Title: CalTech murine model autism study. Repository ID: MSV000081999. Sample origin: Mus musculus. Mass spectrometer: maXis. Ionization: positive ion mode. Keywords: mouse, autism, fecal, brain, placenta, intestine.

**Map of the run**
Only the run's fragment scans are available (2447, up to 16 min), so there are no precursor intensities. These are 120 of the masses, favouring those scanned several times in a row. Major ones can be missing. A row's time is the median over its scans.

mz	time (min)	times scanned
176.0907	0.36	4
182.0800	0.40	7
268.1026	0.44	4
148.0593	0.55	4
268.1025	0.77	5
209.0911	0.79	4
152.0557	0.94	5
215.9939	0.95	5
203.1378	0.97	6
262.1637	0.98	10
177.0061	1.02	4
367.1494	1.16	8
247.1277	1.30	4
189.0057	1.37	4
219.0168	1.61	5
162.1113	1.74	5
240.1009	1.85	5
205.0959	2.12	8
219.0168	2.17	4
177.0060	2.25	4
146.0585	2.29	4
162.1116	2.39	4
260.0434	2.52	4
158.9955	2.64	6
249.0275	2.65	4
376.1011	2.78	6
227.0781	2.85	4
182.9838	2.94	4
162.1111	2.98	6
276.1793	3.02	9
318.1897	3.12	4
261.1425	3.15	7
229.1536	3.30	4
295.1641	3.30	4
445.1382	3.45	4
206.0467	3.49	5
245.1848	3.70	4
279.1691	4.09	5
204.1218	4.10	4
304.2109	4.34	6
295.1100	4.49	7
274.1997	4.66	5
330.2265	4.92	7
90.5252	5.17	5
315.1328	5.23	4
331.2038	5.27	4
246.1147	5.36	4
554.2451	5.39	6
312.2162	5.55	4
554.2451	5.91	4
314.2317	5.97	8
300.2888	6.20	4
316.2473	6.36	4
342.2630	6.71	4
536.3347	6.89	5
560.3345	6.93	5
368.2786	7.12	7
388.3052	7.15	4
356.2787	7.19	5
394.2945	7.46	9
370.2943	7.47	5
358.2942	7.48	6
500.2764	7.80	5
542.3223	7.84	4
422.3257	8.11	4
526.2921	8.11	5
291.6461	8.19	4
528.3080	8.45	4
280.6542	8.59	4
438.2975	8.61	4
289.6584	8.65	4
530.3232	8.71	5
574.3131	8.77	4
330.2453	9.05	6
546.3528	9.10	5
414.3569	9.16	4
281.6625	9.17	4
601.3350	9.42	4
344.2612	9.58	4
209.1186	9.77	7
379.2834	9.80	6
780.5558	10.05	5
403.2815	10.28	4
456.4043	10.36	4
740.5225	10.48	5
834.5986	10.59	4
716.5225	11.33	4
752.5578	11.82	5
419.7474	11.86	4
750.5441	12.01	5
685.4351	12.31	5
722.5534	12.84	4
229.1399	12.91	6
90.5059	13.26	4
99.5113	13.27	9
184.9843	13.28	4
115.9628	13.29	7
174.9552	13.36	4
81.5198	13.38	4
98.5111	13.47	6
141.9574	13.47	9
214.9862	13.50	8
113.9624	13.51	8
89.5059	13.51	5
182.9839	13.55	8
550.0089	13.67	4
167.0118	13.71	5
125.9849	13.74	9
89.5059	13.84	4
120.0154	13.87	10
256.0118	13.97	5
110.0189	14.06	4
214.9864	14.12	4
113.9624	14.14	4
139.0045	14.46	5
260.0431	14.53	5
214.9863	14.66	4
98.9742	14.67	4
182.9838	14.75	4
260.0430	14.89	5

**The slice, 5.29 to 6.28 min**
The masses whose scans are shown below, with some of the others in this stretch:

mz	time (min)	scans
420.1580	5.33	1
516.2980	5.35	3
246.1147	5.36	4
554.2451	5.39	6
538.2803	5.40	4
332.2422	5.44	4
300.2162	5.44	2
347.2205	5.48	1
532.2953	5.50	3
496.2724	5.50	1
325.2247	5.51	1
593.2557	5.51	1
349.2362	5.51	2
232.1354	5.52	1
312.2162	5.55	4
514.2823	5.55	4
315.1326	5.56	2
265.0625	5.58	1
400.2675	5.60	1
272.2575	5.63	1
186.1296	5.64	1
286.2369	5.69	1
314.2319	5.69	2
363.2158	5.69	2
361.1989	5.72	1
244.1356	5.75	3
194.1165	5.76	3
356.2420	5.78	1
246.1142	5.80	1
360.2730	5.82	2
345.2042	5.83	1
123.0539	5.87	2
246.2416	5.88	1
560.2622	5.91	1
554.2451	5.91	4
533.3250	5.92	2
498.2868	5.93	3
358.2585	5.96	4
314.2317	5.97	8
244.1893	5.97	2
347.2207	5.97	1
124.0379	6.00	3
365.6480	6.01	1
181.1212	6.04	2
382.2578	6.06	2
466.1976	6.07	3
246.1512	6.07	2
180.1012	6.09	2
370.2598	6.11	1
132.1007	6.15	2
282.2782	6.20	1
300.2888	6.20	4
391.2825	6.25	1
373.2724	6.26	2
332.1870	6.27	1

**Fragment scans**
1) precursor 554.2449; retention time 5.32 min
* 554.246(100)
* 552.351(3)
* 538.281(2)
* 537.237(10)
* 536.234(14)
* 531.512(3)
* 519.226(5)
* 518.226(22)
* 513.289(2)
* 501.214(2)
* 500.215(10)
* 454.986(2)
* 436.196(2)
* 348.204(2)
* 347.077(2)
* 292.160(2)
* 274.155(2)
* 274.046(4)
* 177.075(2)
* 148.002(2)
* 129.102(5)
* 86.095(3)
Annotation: Mass differences fit H2O to 536.234. Small ions: 129.102 C6H13N2O+, 86.095 C5H12N+. No formula scored well. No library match.

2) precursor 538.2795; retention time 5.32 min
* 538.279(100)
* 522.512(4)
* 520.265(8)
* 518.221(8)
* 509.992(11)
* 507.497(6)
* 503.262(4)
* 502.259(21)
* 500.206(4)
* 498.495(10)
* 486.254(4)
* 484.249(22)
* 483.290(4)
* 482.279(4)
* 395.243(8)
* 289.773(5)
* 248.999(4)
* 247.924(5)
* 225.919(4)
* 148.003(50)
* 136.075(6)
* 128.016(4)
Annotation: Composition C26H45NNaO7S+; not identified further.
Annotated peaks: m/z 128.016 C5H6NOS+; m/z 136.075 C8H10NO+; m/z 148.003 C2H7NNaO3S+; m/z 395.243 C19H39O6S+; m/z 520.265 C26H43NNaO6S+; m/z 538.279 C26H45NNaO7S+ (precursor)

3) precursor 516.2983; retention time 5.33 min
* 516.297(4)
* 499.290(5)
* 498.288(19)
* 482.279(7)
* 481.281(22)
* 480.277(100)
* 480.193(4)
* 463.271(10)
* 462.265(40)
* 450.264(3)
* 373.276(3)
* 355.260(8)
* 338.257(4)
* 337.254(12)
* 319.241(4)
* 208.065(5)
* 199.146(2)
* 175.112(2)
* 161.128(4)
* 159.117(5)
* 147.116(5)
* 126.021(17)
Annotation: Putatively taurohyocholic acid (C26H45NO7S, [M+H]+): CC(CCC(=O)NCCS(=O)(=O)O)C1CCC2C3C(O)C(O)C4CC(O)CCC4(C)C3CCC12C.
Annotated peaks: m/z 126.021 C2H8NO3S+; m/z 355.260 C24H35O2+; m/z 373.276 C21H41O3S+; m/z 450.264 C25H40NO4S+; m/z 462.265 C26H40NO4S+; m/z 480.277 C26H42NO5S+; m/z 498.288 C26H44NO6S+; m/z 516.297 C26H46NO7S+ (precursor)

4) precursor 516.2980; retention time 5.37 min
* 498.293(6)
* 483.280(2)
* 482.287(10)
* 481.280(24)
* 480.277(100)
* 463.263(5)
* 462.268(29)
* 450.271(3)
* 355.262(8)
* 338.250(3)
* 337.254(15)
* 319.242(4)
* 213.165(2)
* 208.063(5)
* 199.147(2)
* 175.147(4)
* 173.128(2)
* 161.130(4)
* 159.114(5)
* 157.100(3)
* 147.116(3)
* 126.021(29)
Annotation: Tentative: taurohyocholic acid (C26H45NO7S, [M+H]+), CC(CCC(=O)NCCS(=O)(=O)O)C1CCC2C3C(O)C(O)C4CC(O)CCC4(C)C3CCC12C, or a close isomer.
Annotated peaks: m/z 126.021 C2H8NO3S+; m/z 480.277 C26H42NO5S+

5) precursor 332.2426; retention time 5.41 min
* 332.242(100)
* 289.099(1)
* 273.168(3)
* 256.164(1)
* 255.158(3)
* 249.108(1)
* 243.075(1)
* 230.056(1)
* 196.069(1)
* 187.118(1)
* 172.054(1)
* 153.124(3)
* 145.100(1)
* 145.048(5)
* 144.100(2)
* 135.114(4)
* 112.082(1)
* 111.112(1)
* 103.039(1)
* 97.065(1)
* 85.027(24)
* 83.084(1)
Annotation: Level 3: CAR 10:0;O | C17H33NO5 | [M+H]+. Only the carbons, unsaturation and extra oxygens of the chain are known.
Annotated peaks: m/z 85.027 C4H5O2+; m/z 97.065 C6H9O+; m/z 103.039 C4H7O3+; m/z 144.100 C7H14NO2+; m/z 145.048 C6H9O4+; m/z 255.158 C14H23O4+; m/z 273.168 C14H25O5+; m/z 332.242 C17H34NO5+ (precursor)

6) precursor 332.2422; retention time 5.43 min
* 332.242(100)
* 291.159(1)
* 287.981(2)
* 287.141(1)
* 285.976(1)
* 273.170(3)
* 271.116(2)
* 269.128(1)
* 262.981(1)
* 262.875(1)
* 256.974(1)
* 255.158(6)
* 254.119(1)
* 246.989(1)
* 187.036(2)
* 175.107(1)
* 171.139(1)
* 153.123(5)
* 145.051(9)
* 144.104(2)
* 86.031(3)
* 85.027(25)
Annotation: Composition C17H34NO5+; not identified further.
Annotated peaks: m/z 85.027 C4H5O2+; m/z 255.158 C14H23O4+; m/z 332.242 C17H34NO5+ (precursor)

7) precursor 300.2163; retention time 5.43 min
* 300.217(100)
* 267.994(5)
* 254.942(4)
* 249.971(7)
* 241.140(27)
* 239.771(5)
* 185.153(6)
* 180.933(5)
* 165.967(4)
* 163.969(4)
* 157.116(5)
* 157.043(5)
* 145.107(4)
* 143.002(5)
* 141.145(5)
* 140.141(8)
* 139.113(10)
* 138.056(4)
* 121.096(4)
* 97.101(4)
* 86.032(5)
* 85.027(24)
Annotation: [M+H]+ of CAR 9:1, C16H29NO4 (rule-based lipid annotation).
Annotated peaks: m/z 85.027 C4H5O2+; m/z 97.101 C7H13+; m/z 185.153 C11H21O2+; m/z 241.140 C13H21O4+; m/z 300.217 C16H30NO4+ (precursor)

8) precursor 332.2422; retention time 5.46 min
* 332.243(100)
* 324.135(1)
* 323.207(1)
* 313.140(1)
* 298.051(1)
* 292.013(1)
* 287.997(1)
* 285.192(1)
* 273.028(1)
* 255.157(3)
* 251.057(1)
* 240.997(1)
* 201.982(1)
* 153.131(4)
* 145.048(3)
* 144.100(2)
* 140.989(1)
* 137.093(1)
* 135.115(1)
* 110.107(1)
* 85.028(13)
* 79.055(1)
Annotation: Lipid: CAR 10:0;O (C17H33NO5, [M+H]+). Only the carbons, unsaturation and extra oxygens of the chain are known.
Annotated peaks: m/z 85.028 C4H5O2+; m/z 135.115 C10H15+; m/z 145.048 C6H9O4+; m/z 255.157 C14H23O4+; m/z 332.243 C17H34NO5+ (precursor)

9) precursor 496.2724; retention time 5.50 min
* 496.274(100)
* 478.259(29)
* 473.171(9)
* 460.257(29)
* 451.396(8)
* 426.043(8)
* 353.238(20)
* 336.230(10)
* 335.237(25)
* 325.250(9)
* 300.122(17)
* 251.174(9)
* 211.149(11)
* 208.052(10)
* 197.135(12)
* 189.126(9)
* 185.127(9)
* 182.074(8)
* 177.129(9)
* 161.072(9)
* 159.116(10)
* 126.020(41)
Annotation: Composition C26H42NO6S+; not identified further.
Annotated peaks: m/z 126.020 C2H8NO3S+; m/z 159.116 C12H15+; m/z 177.129 C9H21OS+; m/z 189.126 C13H17O+; m/z 197.135 C12H21S+; m/z 211.149 C13H23S+; m/z 300.122 C14H22NO4S+; m/z 325.250 C23H33O+; m/z 336.230 C23H30NO+; m/z 478.259 C26H40NO5S+; m/z 496.274 C26H42NO6S+ (precursor)

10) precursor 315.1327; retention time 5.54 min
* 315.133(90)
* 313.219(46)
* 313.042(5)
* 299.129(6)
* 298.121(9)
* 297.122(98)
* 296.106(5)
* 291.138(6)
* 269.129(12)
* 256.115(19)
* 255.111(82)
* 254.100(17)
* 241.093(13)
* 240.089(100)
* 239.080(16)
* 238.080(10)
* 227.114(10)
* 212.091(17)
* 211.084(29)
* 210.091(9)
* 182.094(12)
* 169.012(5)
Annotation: Likely formula C17H18N2O4 ([M+H]+, ion C17H19N2O4+).
Annotated peaks: m/z 182.094 C13H12N+; m/z 210.091 C14H12NO+; m/z 211.084 C13H11N2O+; m/z 212.091 C10H14NO4+; m/z 239.080 C14H11N2O2+; m/z 255.111 C15H15N2O2+; m/z 297.122 C17H17N2O3+; m/z 315.133 C17H19N2O4+ (precursor)

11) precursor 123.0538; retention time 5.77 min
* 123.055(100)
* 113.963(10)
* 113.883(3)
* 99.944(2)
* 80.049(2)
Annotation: Likely formula C6H6N2O ([M+H]+, ion C6H7N2O+).

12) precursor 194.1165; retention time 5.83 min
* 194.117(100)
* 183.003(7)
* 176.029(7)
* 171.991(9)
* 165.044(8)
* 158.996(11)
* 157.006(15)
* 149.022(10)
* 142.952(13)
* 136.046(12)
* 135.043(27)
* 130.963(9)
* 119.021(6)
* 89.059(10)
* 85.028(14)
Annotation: Tentative composition C11H16NO2+.

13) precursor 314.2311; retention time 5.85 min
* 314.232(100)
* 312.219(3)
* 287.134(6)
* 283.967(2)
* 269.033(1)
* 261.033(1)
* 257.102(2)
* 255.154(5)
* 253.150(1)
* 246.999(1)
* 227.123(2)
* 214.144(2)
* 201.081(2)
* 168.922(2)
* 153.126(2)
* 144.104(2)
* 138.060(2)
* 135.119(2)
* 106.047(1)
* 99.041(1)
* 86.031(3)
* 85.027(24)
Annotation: Composition C17H32NO4+; not identified further.
Annotated peaks: m/z 85.027 C4H5O2+; m/z 153.126 C10H17O+; m/z 214.144 C11H20NO3+; m/z 314.232 C17H32NO4+ (precursor)

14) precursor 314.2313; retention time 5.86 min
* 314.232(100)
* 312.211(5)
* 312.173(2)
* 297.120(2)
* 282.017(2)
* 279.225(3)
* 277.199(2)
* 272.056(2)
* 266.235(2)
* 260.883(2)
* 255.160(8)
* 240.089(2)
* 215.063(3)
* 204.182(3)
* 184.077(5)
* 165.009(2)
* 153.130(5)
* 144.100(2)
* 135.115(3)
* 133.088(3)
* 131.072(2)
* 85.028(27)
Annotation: acylcarnitine; CAR 10:1; C17H31NO4; [M+H]+.
Annotated peaks: m/z 85.028 C4H5O2+; m/z 135.115 C10H15+; m/z 144.100 C7H14NO2+; m/z 314.232 C17H32NO4+ (precursor)

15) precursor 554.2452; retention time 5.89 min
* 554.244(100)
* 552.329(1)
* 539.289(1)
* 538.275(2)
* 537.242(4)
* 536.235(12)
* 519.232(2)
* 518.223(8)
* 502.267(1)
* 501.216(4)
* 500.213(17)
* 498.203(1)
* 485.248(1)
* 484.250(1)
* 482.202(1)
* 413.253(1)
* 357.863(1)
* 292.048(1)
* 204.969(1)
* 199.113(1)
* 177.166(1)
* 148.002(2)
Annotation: Mass differences fit H2O to 536.235, 2 H2O to 518.223, 3 H2O to 500.213. Formula candidates: C27H37N3NaO8+, score 0.52; C27H35F3N3O6+, score 0.11. If right, neutral C27H37N3O8, [M+Na]+. Under C27H37N3NaO8+: fragments: 536.235 C27H35N3NaO7+, 498.203 C25H33NNaO8+, 204.969 C2H2N2NaO8+. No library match.

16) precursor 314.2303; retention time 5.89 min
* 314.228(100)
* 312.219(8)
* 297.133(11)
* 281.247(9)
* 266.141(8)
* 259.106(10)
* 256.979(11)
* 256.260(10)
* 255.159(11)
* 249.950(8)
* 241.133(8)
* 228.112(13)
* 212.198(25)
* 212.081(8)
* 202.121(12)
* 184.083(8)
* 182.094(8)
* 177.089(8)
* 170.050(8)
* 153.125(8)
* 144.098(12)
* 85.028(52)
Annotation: Composition C17H32NO4+; not identified further. A better scan would help confirm this.

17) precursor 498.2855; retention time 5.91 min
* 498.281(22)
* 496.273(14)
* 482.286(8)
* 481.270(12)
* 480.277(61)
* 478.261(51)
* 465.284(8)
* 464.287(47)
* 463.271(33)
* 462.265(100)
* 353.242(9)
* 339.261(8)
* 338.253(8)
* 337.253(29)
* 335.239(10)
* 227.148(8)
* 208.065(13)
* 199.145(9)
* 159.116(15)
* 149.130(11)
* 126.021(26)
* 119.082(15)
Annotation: Composition C26H44NO6S+; not identified further.
Annotated peaks: m/z 126.021 C2H8NO3S+; m/z 149.130 C11H17+; m/z 159.116 C12H15+; m/z 337.253 C21H37OS+; m/z 353.242 C24H33O2+; m/z 462.265 C26H40NO4S+; m/z 480.277 C26H42NO5S+; m/z 498.281 C26H44NO6S+ (precursor)

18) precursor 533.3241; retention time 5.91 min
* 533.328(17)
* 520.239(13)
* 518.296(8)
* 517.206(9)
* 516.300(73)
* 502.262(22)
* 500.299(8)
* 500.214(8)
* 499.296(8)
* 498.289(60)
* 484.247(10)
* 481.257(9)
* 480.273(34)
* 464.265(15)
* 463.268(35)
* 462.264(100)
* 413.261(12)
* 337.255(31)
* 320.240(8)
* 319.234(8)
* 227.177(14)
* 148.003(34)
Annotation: [M+NH4]+ of C26H45NO7S; probably Taurocholic acid, CC(CCC(=O)NCCS(=O)(=O)O)C1CCC2C3C(O)CC4CC(O)CCC4(C)C3CC(O)C12C or a near isomer.
Annotated peaks: m/z 227.177 C17H23+; m/z 319.234 C19H31N2O2+; m/z 462.264 C26H40NO4S+; m/z 464.265 C22H42NO7S+; m/z 480.273 C26H42NO5S+; m/z 498.289 C26H44NO6S+; m/z 533.328 C26H49N2O7S+ (precursor)
Structure candidates for C26H45NO7S [M+NH4]+, most likely first: Taurocholic acid, CC(CCC(=O)NCCS(=O)(=O)O)C1CCC2C3C(O)CC4CC(O)CCC4(C)C3CC(O)C12C (0.29); CC(CCC(=O)NCCS(=O)(=O)O)C1CCC2C3(O)CCC4CC(O)CCC4(C)C3CC(O)C12C (0.09); CC(CCC(=O)NCCS(=O)(=O)O)C1CCC2C3C(O)CC4CC(O)CCC4(C)C3(O)CCC12C (0.05); CC1CC(O)CC2CC(O)C3C(CC(O)C4(C)C(C(C)CCC(=O)NCCS(=O)(=O)O)CCC34)C12 (0.05); CC(CCC(=O)NCCS(=O)(=O)O)C1C(O)CC2C3C(O)CC4CC(O)CCC4(C)C3CCC21C (0.04); not listed (0.48)

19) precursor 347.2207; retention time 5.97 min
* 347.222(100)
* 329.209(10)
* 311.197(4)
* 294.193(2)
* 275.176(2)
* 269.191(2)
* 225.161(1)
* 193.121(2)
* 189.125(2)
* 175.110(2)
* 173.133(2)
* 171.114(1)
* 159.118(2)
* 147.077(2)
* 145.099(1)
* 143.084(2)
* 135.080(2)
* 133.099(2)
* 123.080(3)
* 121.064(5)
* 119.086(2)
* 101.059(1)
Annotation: C21H30O4, [M+H]+: Corticosterone or an isomer (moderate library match). CC12CCC(=O)C=C1CCC1C2C(O)CC2(C)C(C(=O)CO)CCC12.
Annotated peaks: m/z 121.064 C8H9O+; m/z 123.080 C8H11O+; m/z 133.099 C10H13+; m/z 135.080 C9H11O+; m/z 143.084 C11H11+; m/z 145.099 C11H13+; m/z 175.110 C12H15O+; m/z 189.125 C13H17O+; m/z 193.121 C12H17O2+; m/z 311.197 C21H27O2+; m/z 329.209 C21H29O3+; m/z 347.222 C21H31O4+ (precursor)

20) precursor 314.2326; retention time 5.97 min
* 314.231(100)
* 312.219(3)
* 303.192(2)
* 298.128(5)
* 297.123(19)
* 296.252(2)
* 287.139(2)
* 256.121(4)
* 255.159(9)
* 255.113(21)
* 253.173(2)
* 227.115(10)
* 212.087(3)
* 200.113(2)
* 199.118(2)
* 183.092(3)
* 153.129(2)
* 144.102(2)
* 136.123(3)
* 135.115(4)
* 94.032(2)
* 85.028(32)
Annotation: Level 3: CAR 10:1 | C17H31NO4 | [M+H]+. Double-bond position and branching are not determined.
Annotated peaks: m/z 85.028 C4H5O2+; m/z 144.102 C7H14NO2+; m/z 255.159 C14H23O4+; m/z 314.231 C17H32NO4+ (precursor)

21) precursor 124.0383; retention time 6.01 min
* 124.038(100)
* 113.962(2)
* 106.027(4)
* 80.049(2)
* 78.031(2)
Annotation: Likely formula C6H5NO2 ([M+H]+, ion C6H6NO2+).
Annotated peaks: m/z 80.049 C5H6N+; m/z 106.027 C6H4NO+; m/z 124.038 C6H6NO2+ (precursor)
Structure candidates for C6H5NO2 [M+H]+, most likely first: nicotinic acid, O=C(O)c1cccnc1 (0.36); Picolinic acid, O=C(O)c1ccccn1 (0.03); not listed (0.61)

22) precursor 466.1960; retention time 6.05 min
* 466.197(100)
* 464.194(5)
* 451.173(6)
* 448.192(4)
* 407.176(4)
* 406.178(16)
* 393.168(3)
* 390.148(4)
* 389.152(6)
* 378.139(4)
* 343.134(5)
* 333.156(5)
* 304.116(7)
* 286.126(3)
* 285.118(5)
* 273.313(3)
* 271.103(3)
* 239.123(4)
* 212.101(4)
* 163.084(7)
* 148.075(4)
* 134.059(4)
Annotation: No formula scored well. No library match.

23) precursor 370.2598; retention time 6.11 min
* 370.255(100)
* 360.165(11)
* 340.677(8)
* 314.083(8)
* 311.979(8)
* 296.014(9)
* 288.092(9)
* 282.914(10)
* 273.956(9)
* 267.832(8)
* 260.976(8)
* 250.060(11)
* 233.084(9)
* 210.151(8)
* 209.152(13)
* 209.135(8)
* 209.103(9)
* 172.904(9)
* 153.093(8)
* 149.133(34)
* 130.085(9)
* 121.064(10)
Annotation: Tentative composition C20H36NO5+. A better scan would help confirm this.

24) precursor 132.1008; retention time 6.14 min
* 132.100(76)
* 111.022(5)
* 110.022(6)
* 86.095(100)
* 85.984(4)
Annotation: Likely formula C6H13NO2 ([M+H]+, ion C6H14NO2+). Class: Carboxylic acids and derivatives.
Annotated peaks: m/z 86.095 C5H12N+; m/z 132.100 C6H14NO2+ (precursor)

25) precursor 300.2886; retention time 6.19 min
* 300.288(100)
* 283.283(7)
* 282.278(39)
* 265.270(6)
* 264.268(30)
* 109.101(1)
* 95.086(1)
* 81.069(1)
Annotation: Likely formula C18H37NO2 ([M+H]+, ion C18H38NO2+).
Annotated peaks: m/z 264.268 C18H34N+; m/z 282.278 C18H36NO+; m/z 300.288 C18H38NO2+ (precursor)

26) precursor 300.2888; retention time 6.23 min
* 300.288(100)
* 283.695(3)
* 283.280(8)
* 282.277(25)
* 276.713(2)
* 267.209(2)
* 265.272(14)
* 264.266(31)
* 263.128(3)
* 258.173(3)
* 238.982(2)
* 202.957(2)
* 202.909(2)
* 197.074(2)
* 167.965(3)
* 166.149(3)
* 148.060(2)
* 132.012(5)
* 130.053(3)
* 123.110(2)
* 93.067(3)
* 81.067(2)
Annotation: Composition C18H38NO2+; not identified further.
Annotated peaks: m/z 264.266 C18H34N+; m/z 282.277 C18H36NO+; m/z 300.288 C18H38NO2+ (precursor)

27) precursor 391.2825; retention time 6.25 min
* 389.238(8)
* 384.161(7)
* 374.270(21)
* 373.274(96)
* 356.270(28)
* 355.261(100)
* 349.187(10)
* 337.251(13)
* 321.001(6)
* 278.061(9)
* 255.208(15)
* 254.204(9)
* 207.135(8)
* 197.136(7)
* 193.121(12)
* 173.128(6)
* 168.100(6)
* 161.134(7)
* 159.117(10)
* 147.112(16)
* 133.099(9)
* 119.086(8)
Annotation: Composition C24H39O4+; not identified further.
Annotated peaks: m/z 119.086 C9H11+; m/z 133.099 C10H13+; m/z 159.117 C12H15+; m/z 193.121 C12H17O2+; m/z 255.208 C19H27+; m/z 337.251 C24H33O+; m/z 355.261 C24H35O2+; m/z 373.274 C24H37O3+

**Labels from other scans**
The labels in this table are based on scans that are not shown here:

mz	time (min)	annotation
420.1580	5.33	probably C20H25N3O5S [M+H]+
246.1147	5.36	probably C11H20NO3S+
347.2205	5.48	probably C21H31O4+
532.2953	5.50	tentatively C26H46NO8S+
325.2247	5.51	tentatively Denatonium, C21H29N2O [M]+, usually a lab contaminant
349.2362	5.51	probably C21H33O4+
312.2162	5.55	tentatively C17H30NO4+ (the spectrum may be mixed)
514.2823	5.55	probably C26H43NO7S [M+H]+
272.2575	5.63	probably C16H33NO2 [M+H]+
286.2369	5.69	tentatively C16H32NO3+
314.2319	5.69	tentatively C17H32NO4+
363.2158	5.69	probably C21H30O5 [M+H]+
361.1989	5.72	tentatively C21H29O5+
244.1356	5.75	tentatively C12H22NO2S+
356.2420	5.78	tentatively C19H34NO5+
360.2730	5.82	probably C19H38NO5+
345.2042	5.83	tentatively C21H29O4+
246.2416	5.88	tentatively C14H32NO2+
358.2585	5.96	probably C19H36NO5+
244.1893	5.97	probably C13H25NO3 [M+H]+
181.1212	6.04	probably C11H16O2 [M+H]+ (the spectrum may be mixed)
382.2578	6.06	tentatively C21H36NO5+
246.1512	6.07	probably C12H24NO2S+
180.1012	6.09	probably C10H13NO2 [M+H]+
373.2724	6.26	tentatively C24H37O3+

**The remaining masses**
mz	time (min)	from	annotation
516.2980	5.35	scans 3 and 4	putatively taurohyocholic acid, C26H45NO7S [M+H]+
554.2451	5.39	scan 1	unknown
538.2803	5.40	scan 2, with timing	probably [M+Na]+ of the molecule that gives 516.2980 (putatively taurohyocholic acid)
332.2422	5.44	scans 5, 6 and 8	CAR 10:0;O, C17H33NO5 [M+H]+
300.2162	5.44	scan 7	CAR 9:1, C16H29NO4 [M+H]+
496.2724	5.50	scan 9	C26H42NO6S+
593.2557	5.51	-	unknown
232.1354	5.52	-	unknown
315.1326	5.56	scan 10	probably C17H18N2O4 [M+H]+
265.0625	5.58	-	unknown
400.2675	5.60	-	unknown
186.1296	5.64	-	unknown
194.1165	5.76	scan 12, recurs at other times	tentatively C11H16NO2+ (perhaps background, or a peak's tail)
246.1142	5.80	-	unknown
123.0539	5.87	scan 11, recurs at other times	probably C6H6N2O [M+H]+ (perhaps background, or a peak's tail)
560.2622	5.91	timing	probably [M+2Na-H]+ of the molecule that gives 533.3250 (likely Taurocholic acid or an isomer)
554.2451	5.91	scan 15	unknown
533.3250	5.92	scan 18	likely Taurocholic acid or an isomer, C26H45NO7S [M+NH4]+
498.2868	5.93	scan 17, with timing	probably [M+H-H2O]+ of the molecule that gives 533.3250 (likely Taurocholic acid or an isomer)
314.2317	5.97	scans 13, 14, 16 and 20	CAR 10:1, C17H31NO4 [M+H]+
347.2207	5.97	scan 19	tentatively Corticosterone or an isomer, C21H30O4 [M+H]+
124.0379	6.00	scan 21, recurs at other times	probably C6H5NO2 [M+H]+ (perhaps background, or a peak's tail)
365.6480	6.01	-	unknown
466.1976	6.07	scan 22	unknown
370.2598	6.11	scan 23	tentatively C20H36NO5+
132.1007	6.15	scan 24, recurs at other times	probably C6H13NO2 [M+H]+ (perhaps background, or a peak's tail)
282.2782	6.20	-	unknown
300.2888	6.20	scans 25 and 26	probably C18H37NO2 [M+H]+
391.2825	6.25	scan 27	C24H39O4+
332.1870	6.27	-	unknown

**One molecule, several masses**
- At 5.35 min, 2 masses probably come from one molecule, putatively taurohyocholic acid (C26H45NO7S): 516.2980 [M+H]+ and 538.2803 [M+Na]+.
- At 5.92 min, 3 masses probably come from one molecule, likely Taurocholic acid or an isomer (C26H45NO7S): 533.3250 [M+NH4]+, 498.2868 [M+H-H2O]+ and 560.2622 [M+2Na-H]+.